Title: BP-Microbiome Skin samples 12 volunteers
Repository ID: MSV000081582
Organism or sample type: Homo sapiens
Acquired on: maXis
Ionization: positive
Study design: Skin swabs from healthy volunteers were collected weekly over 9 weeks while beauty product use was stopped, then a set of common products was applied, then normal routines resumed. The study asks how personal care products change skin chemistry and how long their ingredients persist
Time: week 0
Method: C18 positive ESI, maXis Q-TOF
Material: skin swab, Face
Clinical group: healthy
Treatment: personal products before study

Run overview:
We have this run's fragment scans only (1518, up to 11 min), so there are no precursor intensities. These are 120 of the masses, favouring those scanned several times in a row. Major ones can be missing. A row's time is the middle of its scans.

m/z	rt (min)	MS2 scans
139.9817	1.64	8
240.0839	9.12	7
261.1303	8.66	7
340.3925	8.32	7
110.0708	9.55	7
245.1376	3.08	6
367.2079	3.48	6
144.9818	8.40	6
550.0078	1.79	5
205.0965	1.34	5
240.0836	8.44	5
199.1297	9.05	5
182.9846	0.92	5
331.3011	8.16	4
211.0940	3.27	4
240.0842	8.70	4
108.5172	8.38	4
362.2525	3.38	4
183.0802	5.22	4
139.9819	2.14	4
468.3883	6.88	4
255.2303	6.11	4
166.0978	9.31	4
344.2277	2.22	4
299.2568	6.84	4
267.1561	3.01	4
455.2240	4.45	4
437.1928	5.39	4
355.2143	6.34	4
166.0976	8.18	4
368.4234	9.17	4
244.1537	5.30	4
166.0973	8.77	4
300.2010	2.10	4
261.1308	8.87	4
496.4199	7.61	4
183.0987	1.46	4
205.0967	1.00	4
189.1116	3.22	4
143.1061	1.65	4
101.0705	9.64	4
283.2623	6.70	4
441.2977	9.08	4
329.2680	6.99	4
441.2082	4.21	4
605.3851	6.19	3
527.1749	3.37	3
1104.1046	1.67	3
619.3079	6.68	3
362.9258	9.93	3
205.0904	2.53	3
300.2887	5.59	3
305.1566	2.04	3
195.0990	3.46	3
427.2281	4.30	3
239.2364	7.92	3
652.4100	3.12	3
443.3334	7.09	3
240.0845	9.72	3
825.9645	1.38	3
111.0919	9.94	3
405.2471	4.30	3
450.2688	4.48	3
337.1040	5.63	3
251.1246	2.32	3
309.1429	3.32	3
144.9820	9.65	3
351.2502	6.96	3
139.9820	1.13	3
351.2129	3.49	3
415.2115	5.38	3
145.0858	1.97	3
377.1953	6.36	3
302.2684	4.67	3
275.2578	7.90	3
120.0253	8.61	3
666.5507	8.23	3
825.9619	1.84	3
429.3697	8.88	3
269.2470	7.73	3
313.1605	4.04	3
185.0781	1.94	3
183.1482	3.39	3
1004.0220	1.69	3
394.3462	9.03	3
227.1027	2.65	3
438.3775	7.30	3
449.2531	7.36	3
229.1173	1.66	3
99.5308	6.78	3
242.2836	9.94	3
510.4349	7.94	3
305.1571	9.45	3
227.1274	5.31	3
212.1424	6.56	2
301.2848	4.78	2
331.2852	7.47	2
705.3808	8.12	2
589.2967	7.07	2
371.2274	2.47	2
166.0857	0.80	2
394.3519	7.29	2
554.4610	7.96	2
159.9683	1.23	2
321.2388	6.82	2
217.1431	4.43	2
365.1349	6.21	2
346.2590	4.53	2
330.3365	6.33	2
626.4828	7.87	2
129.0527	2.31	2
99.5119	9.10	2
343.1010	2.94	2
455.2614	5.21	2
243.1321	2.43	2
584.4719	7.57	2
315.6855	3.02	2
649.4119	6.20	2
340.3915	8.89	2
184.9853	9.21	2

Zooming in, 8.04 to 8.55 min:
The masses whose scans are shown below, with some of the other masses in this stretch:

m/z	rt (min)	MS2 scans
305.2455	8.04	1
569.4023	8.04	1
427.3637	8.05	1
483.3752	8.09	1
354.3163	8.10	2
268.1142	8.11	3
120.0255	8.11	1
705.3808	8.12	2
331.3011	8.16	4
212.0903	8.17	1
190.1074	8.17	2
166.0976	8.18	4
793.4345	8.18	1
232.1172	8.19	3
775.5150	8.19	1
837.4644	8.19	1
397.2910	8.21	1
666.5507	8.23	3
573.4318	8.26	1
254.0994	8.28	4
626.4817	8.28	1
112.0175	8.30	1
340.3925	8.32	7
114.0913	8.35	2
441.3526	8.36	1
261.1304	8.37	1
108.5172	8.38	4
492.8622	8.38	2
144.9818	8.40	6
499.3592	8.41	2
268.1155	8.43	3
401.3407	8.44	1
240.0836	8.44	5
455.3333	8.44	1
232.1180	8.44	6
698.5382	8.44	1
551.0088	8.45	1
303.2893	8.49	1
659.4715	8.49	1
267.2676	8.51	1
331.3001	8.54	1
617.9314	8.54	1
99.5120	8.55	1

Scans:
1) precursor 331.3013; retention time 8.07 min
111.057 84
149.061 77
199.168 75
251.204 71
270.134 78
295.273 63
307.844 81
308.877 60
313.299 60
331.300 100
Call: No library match. No formula scored well. Small ions: 111.057 C5H7N2O+.

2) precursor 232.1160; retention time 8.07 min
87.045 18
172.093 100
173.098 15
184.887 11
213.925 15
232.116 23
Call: Tentative composition C10H18NO5+. This ion alone may not settle the call. Much of the strong signal is not assigned to this ion.

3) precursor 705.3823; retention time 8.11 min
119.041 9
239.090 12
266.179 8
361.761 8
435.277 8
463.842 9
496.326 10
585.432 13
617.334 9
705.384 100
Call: Tentative composition C36H58NaO12+.

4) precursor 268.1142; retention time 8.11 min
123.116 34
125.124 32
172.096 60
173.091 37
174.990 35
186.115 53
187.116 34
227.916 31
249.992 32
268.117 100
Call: Tentative composition C11H19NNaO5+. This scan alone may not settle the call. Much of the strong signal is not assigned to this ion.

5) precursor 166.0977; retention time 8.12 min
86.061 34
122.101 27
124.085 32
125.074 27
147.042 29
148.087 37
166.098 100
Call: Ion formula C8H12N3O+; adduct and structure open. This scan alone may not settle the call.

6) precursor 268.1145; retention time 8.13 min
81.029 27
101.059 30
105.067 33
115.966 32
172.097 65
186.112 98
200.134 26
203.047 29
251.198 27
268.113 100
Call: C11H19NNaO5+; most likely C11H19NO5 as [M+Na]+. No structure assigned. This scan alone may not settle the call. Confidence 0.81.
Possible structures for C11H19NO5 [M+Na]+ (probability): CCC(=O)OCCN(CCOC(C)=O)C(C)=O (in silico): 9% | 2-[formyl(2-propanoyloxyethyl)amino]ethyl propanoate, CCC(=O)OCCN(C=O)CCOC(=O)CC: 8% | other: 83%
Peaks: 268.113: precursor | 172.097: C8H14NO3+ loss of C3H5NaO2 | 101.059: C5H9O2+

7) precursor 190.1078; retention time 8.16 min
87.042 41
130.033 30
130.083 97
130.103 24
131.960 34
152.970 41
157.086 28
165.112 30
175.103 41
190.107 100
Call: Tentative composition C8H16NO4+. This scan alone may not settle the call. Much of the strong signal is not assigned to this ion.

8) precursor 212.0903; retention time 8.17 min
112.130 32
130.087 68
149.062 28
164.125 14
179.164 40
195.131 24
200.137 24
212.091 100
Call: Tentative composition C8H15NNaO4+. This ion alone may not settle the call.

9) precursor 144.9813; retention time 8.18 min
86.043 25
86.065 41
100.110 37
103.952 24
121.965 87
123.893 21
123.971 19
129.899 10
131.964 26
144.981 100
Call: Likely iron adduct ion: FeC3H7NO2+. This scan alone may not settle the call. Confidence 0.93.

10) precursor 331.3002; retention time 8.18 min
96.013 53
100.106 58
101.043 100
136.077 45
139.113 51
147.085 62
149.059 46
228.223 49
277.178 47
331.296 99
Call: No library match. No formula scored well. Small ions: 139.113 C9H15O+.

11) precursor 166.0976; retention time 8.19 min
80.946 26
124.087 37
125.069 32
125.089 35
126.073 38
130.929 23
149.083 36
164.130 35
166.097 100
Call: Ion formula C8H12N3O+; adduct and structure open. This scan alone may not settle the call.

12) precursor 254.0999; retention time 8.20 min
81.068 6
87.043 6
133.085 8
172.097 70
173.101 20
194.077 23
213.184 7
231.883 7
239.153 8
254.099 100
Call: Tentatively 2-[acetyl(2-acetyloxyethyl)amino]ethyl acetate, CC(=O)OCCN(CCOC(C)=O)C(C)=O (C10H17NO5, [M+Na]+). Confidence 0.53. Class: Carboxylic acids and derivatives. This scan alone may not settle the call.
Possible structures for C10H17NO5 [M+Na]+ (probability): 2-[acetyl(2-acetyloxyethyl)amino]ethyl acetate, CC(=O)OCCN(CCOC(C)=O)C(C)=O: 53% | other: 47%
Peaks: 254.099: precursor | 194.077: C8H13NNaO3+ loss of C2H4O2 | 172.097: C8H14NO3+ loss of C2H3NaO2 | 133.085: C6H13O3+ | 87.043: C4H7O2+

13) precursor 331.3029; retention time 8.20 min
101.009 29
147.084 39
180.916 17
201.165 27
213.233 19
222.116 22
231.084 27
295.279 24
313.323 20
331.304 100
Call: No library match. No formula scored well. Mass differences fit 2 H2O to 295.279.

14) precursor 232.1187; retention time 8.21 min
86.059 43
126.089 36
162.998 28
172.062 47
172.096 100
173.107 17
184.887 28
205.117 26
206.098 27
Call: Tentative composition C10H18NO5+. This ion alone may not settle the call.

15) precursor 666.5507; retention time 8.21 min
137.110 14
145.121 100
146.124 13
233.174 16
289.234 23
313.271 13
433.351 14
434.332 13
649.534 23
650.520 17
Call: C36H76NO9+; most likely C36H72O9 as [M+NH4]+. No structure assigned. This scan alone may not settle the call. Confidence 0.78.
Possible structures for C36H72O9 [M+NH4]+ (probability): 1,6,11,16,21,26,31,36,41-nonaoxacyclopentatetracontane, C1CCOCCCCOCCCCOCCCCOCCCCOCCCCOCCCCOCCCCOCCCCOC1: 34% | other: 66%
Peaks: 650.520: C35H72NO9+ loss of CH4 | 433.351: C24H49O6+ | 313.271: C19H37O3+ | 233.174: C12H25O4+ | 145.121: C8H17O2+

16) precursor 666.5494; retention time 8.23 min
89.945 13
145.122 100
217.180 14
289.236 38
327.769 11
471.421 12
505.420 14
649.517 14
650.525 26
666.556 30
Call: Tentative composition C36H76NO9+. This scan alone may not settle the call. Confidence 0.82.
Peaks: 666.556: precursor | 650.525: C35H72NO9+ loss of CH4 | 289.236: C16H33O4+ | 217.180: C12H25O3+ | 145.122: C8H17O2+

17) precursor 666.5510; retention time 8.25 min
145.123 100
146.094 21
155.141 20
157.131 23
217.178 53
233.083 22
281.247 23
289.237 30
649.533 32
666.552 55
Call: Tentative composition C36H76NO9+. This scan alone may not settle the call.

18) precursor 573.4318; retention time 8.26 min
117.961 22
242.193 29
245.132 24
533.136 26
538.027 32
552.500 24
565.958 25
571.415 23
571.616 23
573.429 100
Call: Ion formula C30H62NaO8+; adduct and structure open. This ion alone may not settle the call. Much of the strong signal is not assigned to this ion.

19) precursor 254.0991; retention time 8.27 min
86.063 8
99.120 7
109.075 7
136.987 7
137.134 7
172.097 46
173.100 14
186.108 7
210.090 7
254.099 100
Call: Ion formula C10H17NNaO5+; adduct and structure open. This scan alone may not settle the call.

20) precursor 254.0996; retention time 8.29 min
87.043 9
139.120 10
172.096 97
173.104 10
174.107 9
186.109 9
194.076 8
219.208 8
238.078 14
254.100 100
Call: Tentative composition C10H17NNaO5+. Confidence 0.57.
Possible structures for C10H17NO5 [M+Na]+ (probability): 2-[acetyl(2-acetyloxyethyl)amino]ethyl acetate, CC(=O)OCCN(CCOC(C)=O)C(C)=O: 38% | other: 62%
Peaks: 254.100: precursor | 172.096: C8H14NO3+ loss of C2H3NaO2 | 87.043: C4H7O2+

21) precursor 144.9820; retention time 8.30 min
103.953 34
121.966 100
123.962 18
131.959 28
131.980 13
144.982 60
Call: Reads as inorganic or metal-containing ion. Confidence 0.80.

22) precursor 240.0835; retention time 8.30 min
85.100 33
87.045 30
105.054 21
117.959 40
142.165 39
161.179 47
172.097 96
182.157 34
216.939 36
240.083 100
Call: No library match. No formula scored well. Small ions: 105.054 C4H9O3+, 87.045 C4H7O2+, 85.100 C6H13+.

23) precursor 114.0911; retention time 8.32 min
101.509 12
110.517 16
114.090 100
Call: Tentative composition C6H12NO+. This scan alone may not settle the call.

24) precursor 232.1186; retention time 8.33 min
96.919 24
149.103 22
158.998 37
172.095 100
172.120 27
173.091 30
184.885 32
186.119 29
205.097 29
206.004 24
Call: Ion formula C10H18NO5+; adduct and structure open. This scan alone may not settle the call. Much of the strong signal is not assigned to this ion.

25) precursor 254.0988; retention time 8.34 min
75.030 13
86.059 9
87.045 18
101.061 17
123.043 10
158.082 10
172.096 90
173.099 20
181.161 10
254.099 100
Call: Tentative composition C10H17NNaO5+. Confidence 0.57.
Possible structures for C10H17NO5 [M+Na]+ (probability): 2-[acetyl(2-acetyloxyethyl)amino]ethyl acetate, CC(=O)OCCN(CCOC(C)=O)C(C)=O: 38% | other: 62%
Peaks: 254.099: precursor | 172.096: C8H14NO3+ loss of C2H3NaO2 | 158.082: C7H12NO3+ loss of C3H5NaO2 | 101.061: C5H9O2+ | 87.045: C4H7O2+ | 86.059: C4H8NO+

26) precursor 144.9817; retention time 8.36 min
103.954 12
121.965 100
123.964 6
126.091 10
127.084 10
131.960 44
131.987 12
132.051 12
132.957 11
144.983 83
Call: Reads as inorganic or metal-containing ion. Confidence 0.80.

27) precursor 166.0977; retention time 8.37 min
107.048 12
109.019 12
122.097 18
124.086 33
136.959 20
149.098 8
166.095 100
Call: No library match. No formula scored well. Mass differences fit C2H2O to 124.086. Small ions: 122.097 C8H12N+.

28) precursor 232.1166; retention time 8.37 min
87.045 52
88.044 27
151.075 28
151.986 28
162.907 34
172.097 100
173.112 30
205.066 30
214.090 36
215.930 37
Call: Ion formula C10H18NO5+; adduct and structure open. This scan alone may not settle the call.

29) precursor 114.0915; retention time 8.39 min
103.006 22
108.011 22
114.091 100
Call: Tentative composition C6H12NO+. This scan alone may not settle the call.

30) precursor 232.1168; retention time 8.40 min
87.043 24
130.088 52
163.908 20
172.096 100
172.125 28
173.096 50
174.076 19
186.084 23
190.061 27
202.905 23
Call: Tentative composition C10H18NO5+. This scan alone may not settle the call. Much of the strong signal is not assigned to this ion.

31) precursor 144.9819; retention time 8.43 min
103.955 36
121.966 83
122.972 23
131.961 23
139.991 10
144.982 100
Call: Likely iron adduct ion: FeC3H7NO2+. This scan alone may not settle the call. Confidence 0.93.

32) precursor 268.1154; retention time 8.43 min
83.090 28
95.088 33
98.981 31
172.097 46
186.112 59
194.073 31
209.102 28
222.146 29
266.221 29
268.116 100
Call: Tentative composition C11H19NNaO5+. This scan alone may not settle the call.

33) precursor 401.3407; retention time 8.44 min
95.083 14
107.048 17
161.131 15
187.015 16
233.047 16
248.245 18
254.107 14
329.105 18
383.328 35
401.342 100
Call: Tentative composition C27H45O2+. Much of the strong signal is not assigned to this ion.

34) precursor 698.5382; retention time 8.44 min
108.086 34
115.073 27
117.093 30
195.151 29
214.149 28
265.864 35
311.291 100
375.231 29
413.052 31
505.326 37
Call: Tentative composition C36H76NO11+. This scan alone may not settle the call. Much of the strong signal is not assigned to this ion.

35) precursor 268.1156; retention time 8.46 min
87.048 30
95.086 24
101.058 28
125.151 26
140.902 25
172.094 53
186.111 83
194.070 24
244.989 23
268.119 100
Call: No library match. No formula scored well. Small ions: 95.086 C7H11+.

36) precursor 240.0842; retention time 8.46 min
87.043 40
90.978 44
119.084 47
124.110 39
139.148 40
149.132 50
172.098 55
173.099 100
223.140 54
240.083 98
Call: Tentative composition C9H15NNaO5+. This ion alone may not settle the call.

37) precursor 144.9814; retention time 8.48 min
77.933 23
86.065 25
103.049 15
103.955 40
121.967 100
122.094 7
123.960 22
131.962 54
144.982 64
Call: Reads as inorganic or metal-containing ion. Confidence 0.80.

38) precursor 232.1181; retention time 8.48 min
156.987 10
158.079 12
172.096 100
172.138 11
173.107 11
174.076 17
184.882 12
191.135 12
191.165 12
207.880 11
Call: C10H18NO5+; most likely C10H17NO5 as [M+H]+. No structure assigned. This scan alone may not settle the call. Confidence 0.91.
Possible structures for C10H17NO5 [M+H]+ (probability): 2-[acetyl(2-acetyloxyethyl)amino]ethyl acetate, CC(=O)OCCN(CCOC(C)=O)C(C)=O: 46% | other: 54%
Peaks: 174.076: C7H12NO4+ loss of C3H6O | 172.096: C8H14NO3+ loss of C2H4O2

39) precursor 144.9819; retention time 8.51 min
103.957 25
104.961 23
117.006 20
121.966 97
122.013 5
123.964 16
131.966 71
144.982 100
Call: Reads as inorganic or metal-containing ion. Confidence 0.80.

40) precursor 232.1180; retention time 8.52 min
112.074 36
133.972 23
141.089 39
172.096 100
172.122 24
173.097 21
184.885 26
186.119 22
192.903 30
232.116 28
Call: Ion formula C10H18NO5+; adduct and structure open. This scan alone may not settle the call.

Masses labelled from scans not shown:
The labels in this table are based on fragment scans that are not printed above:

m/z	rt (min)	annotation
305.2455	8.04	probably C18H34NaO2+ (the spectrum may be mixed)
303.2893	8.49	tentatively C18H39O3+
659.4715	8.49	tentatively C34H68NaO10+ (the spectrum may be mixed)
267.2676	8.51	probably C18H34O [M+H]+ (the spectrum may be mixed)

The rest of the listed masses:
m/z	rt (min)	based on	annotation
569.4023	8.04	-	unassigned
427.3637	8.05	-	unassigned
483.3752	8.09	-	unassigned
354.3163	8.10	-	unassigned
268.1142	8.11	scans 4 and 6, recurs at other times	probably C11H19NO5 [M+Na]+ (perhaps background, or a peak's tail)
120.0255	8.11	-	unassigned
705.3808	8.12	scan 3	tentatively C36H58NaO12+
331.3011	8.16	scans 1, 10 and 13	unassigned
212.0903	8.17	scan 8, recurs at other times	tentatively C8H15NNaO4+ (perhaps background, or a peak's tail)
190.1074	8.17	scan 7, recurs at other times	tentatively C8H16NO4+ (the spectrum may be mixed) (perhaps background, or a peak's tail)
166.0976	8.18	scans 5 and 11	probably C8H12N3O+
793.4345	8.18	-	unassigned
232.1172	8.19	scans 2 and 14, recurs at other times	tentatively C10H18NO5+ (the spectrum may be mixed) (perhaps background, or a peak's tail)
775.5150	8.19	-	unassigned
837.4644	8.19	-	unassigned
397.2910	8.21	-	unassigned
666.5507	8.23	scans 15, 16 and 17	probably C36H72O9 [M+NH4]+
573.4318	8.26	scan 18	probably C30H62NaO8+ (the spectrum may be mixed)
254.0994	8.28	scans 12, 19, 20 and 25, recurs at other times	tentatively 2-[acetyl(2-acetyloxyethyl)amino]ethyl acetate, C10H17NO5 [M+Na]+, usually a lab contaminant (perhaps background, or a peak's tail)
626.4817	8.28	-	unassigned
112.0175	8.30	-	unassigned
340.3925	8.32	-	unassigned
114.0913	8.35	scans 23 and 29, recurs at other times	tentatively C6H12NO+ (perhaps background, or a peak's tail)
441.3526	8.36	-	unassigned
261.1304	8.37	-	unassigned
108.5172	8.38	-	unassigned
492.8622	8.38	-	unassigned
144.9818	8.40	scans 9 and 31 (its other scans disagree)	probably an iron adduct ion
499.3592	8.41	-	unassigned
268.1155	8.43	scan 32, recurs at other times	tentatively C11H19NNaO5+ (perhaps background, or a peak's tail)
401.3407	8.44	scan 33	tentatively C27H45O2+ (the spectrum may be mixed)
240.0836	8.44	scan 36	tentatively C9H15NNaO5+
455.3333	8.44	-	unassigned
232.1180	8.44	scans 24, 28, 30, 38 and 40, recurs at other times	probably C10H17NO5 [M+H]+ (perhaps background, or a peak's tail)
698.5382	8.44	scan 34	tentatively C36H76NO11+ (the spectrum may be mixed)
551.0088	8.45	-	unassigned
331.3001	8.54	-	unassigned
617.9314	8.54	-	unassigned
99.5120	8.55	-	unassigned